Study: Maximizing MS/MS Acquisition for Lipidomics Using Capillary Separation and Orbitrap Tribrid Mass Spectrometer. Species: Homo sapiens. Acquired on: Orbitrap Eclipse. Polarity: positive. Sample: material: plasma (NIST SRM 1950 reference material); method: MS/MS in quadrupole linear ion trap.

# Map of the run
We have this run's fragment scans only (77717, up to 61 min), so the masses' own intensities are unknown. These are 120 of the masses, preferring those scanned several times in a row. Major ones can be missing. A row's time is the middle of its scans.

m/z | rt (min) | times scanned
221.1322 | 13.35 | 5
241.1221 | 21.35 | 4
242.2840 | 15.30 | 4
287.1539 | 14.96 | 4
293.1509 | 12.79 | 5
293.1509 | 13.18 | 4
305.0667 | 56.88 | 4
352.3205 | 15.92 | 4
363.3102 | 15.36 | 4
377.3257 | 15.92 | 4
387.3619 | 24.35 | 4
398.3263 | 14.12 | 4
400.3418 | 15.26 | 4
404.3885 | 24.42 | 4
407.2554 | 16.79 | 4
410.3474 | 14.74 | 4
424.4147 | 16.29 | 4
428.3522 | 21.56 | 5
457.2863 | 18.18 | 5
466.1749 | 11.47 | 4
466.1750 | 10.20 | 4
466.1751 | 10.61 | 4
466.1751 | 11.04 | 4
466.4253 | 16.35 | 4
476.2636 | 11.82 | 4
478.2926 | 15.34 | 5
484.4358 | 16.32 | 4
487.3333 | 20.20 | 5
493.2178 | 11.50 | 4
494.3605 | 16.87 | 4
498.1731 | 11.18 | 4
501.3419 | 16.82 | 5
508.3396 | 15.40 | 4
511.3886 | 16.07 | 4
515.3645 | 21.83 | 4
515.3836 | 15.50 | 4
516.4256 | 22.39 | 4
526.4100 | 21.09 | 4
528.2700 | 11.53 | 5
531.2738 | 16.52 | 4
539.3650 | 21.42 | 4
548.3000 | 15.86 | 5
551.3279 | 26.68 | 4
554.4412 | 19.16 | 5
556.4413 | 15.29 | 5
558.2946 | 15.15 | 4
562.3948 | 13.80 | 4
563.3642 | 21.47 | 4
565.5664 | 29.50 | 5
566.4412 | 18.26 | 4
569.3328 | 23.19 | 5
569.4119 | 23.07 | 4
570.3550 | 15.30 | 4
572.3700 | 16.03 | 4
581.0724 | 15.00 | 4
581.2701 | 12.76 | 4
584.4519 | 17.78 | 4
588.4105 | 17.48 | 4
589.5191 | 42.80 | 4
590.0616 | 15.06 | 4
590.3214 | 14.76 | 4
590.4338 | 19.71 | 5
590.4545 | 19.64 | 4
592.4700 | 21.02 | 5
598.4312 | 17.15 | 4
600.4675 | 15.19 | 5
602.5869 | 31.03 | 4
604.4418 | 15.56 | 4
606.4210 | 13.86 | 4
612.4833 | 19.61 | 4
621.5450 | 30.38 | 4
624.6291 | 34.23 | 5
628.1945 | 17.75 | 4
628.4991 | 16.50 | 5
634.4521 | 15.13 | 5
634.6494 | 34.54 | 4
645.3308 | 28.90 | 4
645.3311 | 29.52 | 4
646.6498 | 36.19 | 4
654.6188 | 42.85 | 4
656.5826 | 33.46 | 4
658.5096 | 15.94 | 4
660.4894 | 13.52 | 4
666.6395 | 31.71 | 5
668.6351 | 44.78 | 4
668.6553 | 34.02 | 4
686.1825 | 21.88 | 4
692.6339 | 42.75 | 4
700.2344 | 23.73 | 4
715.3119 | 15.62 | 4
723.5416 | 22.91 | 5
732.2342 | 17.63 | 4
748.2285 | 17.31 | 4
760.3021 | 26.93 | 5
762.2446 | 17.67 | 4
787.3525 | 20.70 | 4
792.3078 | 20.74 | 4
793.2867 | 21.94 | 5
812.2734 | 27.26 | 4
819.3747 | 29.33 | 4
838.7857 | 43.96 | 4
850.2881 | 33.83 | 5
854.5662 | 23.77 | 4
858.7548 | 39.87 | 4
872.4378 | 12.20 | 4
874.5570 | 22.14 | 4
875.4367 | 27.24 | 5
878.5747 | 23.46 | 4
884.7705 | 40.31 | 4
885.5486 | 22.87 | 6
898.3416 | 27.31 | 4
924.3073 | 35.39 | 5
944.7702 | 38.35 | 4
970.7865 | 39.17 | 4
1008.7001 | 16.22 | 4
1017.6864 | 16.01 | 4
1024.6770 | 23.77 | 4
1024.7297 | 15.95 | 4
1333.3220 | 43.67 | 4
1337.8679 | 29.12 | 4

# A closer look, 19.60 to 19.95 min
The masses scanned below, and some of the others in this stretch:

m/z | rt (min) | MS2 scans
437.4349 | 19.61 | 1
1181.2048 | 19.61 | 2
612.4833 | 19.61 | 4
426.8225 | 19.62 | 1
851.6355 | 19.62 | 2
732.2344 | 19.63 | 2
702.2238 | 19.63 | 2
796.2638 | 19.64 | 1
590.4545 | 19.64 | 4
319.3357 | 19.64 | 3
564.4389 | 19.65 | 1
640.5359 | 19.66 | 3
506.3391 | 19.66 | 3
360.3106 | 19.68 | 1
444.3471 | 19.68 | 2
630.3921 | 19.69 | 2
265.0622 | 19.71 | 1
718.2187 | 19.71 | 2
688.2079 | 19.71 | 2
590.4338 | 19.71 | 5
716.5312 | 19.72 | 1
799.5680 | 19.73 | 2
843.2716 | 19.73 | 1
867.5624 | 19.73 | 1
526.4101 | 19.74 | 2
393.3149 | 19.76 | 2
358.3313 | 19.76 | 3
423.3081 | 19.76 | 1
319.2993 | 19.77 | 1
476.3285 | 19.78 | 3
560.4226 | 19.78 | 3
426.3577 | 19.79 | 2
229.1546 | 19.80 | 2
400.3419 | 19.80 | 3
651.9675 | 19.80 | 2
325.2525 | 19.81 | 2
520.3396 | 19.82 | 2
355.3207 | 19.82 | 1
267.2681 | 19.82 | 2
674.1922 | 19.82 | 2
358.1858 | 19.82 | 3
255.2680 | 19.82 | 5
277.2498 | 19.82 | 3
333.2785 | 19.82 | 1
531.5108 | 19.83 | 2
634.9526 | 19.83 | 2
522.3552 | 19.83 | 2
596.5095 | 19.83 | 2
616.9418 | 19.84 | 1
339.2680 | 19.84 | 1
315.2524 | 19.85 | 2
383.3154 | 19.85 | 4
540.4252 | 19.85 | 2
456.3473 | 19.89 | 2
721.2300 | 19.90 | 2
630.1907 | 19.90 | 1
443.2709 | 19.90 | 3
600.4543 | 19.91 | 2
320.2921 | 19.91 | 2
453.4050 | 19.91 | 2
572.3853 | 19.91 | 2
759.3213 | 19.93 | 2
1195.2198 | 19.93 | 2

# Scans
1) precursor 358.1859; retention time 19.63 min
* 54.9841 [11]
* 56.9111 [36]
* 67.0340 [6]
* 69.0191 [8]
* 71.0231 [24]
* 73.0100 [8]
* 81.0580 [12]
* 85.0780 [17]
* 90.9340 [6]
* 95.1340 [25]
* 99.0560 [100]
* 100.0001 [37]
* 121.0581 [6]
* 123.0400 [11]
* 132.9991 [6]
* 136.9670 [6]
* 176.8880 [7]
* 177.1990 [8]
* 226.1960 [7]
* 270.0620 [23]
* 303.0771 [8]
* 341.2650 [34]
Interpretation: Best ion formula, uncertain: C17H28NO7+. This scan alone may not settle the call. Much of the strong signal is not assigned to this ion.

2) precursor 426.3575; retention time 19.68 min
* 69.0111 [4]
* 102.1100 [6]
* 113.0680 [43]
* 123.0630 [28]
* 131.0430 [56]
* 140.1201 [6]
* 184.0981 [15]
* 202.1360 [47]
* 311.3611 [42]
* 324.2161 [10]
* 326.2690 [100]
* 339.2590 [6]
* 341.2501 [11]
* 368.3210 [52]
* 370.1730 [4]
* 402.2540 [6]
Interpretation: Best ion formula, uncertain: C25H48NO4+.

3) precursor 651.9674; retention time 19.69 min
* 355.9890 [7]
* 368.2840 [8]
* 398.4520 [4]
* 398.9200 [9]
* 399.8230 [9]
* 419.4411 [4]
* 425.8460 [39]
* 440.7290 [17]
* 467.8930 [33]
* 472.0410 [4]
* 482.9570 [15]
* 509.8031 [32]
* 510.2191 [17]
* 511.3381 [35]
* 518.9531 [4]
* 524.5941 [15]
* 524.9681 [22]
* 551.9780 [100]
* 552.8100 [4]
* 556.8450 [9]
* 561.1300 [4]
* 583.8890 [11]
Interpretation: Likely inorganic or metal-containing ion.

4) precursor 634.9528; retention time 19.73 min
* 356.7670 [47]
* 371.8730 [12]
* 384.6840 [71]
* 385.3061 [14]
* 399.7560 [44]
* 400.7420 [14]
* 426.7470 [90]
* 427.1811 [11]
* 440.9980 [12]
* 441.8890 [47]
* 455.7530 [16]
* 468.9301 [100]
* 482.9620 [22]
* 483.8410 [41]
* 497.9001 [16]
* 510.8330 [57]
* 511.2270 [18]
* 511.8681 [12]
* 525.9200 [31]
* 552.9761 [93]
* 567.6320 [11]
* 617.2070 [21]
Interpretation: Likely inorganic or metal-containing ion.

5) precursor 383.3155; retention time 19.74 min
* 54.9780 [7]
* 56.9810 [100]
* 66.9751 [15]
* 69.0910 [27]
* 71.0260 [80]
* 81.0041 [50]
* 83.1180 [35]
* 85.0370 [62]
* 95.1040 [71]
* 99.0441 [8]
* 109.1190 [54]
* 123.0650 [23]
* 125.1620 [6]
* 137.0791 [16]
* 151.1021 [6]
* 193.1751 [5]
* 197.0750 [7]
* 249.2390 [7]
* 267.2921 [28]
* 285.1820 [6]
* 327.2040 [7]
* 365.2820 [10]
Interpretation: Ion formula C23H43O4+; adduct and structure open. This scan alone may not settle the call. Much of the strong signal is not assigned to this ion.

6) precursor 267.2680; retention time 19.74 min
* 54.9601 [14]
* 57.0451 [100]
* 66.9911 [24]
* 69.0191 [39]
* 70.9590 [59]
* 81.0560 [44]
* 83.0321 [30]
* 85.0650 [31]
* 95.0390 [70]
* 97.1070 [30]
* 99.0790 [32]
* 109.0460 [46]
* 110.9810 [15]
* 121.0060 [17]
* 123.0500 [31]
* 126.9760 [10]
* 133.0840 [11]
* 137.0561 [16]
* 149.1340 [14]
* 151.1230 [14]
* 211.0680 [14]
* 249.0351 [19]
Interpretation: Ion formula C18H35O+; adduct and structure open. This scan alone may not settle the call. Much of the strong signal is not assigned to this ion.

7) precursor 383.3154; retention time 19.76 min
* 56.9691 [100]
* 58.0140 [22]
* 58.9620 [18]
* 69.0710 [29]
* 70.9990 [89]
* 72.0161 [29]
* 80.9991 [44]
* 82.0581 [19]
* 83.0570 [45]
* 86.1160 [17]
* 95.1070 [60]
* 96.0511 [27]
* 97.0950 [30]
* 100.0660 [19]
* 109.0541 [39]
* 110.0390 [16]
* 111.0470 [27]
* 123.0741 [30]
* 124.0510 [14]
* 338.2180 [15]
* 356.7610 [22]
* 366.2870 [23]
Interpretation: Ion formula C23H43O4+; adduct and structure open. This scan alone may not settle the call. Much of the strong signal is not assigned to this ion.

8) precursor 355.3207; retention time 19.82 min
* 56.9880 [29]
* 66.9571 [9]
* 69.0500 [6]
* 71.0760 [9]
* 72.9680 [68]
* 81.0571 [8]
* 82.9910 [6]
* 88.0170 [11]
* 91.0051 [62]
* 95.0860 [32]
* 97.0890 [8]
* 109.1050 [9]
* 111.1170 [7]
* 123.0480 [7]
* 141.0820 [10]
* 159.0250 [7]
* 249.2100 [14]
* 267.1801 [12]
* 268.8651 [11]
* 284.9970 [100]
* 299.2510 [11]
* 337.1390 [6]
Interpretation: Best ion formula, uncertain: C22H43O3+. Much of the strong signal is not assigned to this ion.

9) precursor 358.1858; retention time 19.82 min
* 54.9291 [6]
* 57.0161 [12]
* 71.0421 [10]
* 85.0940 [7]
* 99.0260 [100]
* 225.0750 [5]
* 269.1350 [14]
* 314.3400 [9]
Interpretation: Best ion formula, uncertain: C17H28NO7+. This scan alone may not settle the call. Much of the strong signal is not assigned to this ion.

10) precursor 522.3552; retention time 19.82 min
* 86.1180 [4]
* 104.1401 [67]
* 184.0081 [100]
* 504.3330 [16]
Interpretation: Best ion formula, uncertain: C26H53NO7P+. This scan alone may not settle the call.

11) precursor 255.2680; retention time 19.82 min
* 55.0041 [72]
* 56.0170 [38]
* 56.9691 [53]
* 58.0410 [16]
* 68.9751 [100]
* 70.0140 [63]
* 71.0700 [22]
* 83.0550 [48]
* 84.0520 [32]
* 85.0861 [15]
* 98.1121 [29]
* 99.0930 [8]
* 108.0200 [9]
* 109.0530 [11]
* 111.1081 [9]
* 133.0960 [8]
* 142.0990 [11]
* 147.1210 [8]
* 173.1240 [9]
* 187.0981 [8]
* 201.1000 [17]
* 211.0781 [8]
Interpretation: Best ion formula, uncertain: C17H35O+. This scan alone may not settle the call. Much of the strong signal is not assigned to this ion.

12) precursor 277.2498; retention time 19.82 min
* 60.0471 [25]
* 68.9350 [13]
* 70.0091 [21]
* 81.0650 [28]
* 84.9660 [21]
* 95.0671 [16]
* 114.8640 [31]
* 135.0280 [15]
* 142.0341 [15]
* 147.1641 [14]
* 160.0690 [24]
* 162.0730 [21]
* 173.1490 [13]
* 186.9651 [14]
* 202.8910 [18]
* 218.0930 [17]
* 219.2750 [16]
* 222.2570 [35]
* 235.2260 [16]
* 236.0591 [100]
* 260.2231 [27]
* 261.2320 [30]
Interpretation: Best ion formula, uncertain: C17H34NaO+. Another ion of the same compound would help confirm this. Much of the strong signal is not assigned to this ion.

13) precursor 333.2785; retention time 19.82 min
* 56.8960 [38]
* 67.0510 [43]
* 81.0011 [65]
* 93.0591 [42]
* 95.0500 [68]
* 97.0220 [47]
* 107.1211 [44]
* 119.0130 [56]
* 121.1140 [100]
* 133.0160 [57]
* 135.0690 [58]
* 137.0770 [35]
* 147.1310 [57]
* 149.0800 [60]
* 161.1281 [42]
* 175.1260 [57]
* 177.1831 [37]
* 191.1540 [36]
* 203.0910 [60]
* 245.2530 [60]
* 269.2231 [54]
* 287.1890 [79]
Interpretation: Best ion formula, uncertain: C22H37O2+. Much of the strong signal is not assigned to this ion.

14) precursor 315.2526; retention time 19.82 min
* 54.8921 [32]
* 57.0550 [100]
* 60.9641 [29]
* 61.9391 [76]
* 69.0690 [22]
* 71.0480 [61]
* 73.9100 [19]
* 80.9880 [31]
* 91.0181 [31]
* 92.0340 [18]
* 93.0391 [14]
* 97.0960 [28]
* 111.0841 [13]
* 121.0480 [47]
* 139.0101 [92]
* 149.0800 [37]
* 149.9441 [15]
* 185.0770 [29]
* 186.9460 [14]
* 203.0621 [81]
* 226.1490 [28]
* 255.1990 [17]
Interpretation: Best ion formula, uncertain: C18H35O4+.

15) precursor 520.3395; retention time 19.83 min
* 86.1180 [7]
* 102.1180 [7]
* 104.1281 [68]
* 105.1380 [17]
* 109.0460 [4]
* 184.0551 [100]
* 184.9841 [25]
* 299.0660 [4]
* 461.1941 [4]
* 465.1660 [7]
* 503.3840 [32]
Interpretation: Best ion formula, uncertain: C26H51NO7P+. This scan alone may not settle the call. Much of the strong signal is not assigned to this ion.

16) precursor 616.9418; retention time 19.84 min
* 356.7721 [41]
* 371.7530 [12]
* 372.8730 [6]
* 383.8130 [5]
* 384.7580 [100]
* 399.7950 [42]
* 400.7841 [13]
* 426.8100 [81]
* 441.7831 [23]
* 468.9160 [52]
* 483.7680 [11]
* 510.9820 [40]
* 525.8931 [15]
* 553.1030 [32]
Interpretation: Likely inorganic or metal-containing ion.

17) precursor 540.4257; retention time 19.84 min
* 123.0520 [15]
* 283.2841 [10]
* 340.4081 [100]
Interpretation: Ion formula C31H58NO6+; adduct and structure open. This scan alone may not settle the call.

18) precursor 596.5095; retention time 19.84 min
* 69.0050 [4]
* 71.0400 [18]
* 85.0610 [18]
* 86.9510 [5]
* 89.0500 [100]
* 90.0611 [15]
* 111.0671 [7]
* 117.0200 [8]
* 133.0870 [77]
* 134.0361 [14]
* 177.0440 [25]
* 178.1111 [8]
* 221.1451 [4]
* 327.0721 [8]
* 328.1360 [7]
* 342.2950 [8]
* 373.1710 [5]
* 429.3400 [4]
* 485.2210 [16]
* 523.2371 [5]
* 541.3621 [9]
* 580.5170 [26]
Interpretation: Ion formula C32H70NO8+; adduct and structure open. This scan alone may not settle the call. Much of the strong signal is not assigned to this ion.

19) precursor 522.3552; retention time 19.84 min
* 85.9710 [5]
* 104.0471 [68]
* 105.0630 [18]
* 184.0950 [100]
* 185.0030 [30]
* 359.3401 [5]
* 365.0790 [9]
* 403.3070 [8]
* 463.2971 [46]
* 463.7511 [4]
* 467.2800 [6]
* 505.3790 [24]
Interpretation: Best ion formula, uncertain: C26H53NO7P+. This scan alone may not settle the call.

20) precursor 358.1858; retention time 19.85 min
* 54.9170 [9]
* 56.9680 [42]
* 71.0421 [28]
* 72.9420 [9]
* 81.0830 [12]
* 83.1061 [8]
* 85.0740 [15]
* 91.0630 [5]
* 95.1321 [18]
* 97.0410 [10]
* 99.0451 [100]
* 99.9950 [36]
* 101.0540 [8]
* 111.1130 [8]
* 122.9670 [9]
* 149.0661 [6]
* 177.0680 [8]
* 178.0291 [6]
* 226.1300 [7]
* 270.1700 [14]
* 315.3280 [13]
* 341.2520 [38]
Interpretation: Best ion formula, uncertain: C17H28NO7+. This scan alone may not settle the call. Much of the strong signal is not assigned to this ion.

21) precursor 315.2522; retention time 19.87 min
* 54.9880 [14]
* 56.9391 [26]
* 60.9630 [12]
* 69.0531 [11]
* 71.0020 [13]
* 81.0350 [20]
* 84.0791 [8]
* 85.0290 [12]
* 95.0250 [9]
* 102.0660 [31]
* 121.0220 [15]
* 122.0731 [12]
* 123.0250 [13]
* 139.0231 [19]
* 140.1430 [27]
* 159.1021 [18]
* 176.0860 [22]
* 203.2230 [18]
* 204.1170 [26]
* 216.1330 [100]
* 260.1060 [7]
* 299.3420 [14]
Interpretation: No confident formula. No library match.

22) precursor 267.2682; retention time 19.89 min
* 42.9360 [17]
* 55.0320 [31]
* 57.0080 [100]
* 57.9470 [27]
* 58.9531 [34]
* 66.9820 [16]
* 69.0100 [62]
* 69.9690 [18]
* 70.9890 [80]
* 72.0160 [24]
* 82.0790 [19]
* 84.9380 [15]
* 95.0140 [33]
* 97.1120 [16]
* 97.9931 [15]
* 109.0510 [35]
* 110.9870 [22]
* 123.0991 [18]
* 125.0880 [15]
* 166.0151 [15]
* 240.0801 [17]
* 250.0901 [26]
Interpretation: Ion formula C18H35O+; adduct and structure open. This scan alone may not settle the call. Much of the strong signal is not assigned to this ion.

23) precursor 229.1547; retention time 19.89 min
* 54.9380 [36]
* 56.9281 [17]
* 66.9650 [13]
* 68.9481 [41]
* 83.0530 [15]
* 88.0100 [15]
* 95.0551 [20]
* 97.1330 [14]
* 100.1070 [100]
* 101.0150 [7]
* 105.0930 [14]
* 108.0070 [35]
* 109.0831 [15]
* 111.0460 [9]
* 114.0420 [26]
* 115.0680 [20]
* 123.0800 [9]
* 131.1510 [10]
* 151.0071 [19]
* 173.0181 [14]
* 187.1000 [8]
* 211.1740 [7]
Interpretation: Best ion formula, uncertain: C11H21N2O3+. This scan alone may not settle the call.

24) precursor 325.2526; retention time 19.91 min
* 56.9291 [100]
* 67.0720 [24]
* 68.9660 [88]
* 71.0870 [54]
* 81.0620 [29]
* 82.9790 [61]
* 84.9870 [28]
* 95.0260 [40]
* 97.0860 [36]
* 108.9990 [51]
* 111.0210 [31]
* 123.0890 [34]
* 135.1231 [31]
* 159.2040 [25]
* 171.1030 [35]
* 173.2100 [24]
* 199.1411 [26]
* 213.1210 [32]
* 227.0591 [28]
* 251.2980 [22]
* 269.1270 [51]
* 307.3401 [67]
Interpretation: No confident formula. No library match.

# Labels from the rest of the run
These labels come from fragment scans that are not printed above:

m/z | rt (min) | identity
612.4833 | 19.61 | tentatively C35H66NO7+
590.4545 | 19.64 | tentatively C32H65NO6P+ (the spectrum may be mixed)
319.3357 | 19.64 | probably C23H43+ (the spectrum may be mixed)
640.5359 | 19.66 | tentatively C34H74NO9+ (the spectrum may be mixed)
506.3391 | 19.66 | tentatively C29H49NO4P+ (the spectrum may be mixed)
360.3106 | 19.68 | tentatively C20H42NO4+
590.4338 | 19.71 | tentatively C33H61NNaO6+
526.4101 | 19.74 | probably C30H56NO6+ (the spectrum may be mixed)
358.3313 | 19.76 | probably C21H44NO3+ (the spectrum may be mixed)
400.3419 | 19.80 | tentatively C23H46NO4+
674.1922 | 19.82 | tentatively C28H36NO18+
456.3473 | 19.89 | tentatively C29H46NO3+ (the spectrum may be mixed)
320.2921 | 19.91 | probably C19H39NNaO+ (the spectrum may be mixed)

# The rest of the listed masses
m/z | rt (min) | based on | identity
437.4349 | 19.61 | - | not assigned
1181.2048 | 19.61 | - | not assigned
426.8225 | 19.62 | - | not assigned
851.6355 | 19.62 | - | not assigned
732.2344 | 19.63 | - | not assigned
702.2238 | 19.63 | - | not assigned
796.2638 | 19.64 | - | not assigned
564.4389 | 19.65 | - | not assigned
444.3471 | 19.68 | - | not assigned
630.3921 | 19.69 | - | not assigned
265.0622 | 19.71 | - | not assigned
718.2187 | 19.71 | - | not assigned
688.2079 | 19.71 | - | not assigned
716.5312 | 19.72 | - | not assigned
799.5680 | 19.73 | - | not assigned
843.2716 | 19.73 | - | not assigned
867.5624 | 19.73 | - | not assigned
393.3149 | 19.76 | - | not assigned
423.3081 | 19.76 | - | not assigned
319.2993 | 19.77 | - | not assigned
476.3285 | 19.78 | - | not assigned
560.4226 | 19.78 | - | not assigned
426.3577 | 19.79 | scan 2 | tentatively C25H48NO4+
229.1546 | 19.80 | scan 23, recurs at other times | tentatively C11H21N2O3+ (perhaps background, or a peak's tail)
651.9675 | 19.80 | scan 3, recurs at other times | probably an inorganic or metal-containing ion (perhaps background, or a peak's tail)
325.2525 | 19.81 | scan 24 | not assigned
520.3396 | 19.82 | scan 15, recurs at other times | tentatively C26H51NO7P+ (the spectrum may be mixed) (perhaps background, or a peak's tail)
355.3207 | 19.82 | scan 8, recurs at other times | tentatively C22H43O3+ (the spectrum may be mixed) (perhaps background, or a peak's tail)
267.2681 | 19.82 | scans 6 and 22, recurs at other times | probably C18H35O+ (the spectrum may be mixed) (perhaps background, or a peak's tail)
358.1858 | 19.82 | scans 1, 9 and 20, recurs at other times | tentatively C17H28NO7+ (the spectrum may be mixed) (perhaps background, or a peak's tail)
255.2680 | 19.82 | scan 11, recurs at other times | tentatively C17H35O+ (the spectrum may be mixed) (perhaps background, or a peak's tail)
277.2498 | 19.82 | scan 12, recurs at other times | tentatively C17H34NaO+ (the spectrum may be mixed) (perhaps background, or a peak's tail)
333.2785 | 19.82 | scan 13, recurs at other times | tentatively C22H37O2+ (the spectrum may be mixed) (perhaps background, or a peak's tail)
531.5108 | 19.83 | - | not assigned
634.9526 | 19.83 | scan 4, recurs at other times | probably an inorganic or metal-containing ion (perhaps background, or a peak's tail)
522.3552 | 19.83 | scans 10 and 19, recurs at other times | tentatively C26H53NO7P+ (perhaps background, or a peak's tail)
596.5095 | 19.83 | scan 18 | probably C32H70NO8+ (the spectrum may be mixed)
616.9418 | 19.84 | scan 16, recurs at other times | probably an inorganic or metal-containing ion (perhaps background, or a peak's tail)
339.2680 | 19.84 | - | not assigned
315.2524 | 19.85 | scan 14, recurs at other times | tentatively C18H35O4+ (perhaps background, or a peak's tail)
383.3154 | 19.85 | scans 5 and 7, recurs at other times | probably C23H43O4+ (the spectrum may be mixed) (perhaps background, or a peak's tail)
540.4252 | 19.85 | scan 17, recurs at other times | probably C31H58NO6+ (perhaps background, or a peak's tail)
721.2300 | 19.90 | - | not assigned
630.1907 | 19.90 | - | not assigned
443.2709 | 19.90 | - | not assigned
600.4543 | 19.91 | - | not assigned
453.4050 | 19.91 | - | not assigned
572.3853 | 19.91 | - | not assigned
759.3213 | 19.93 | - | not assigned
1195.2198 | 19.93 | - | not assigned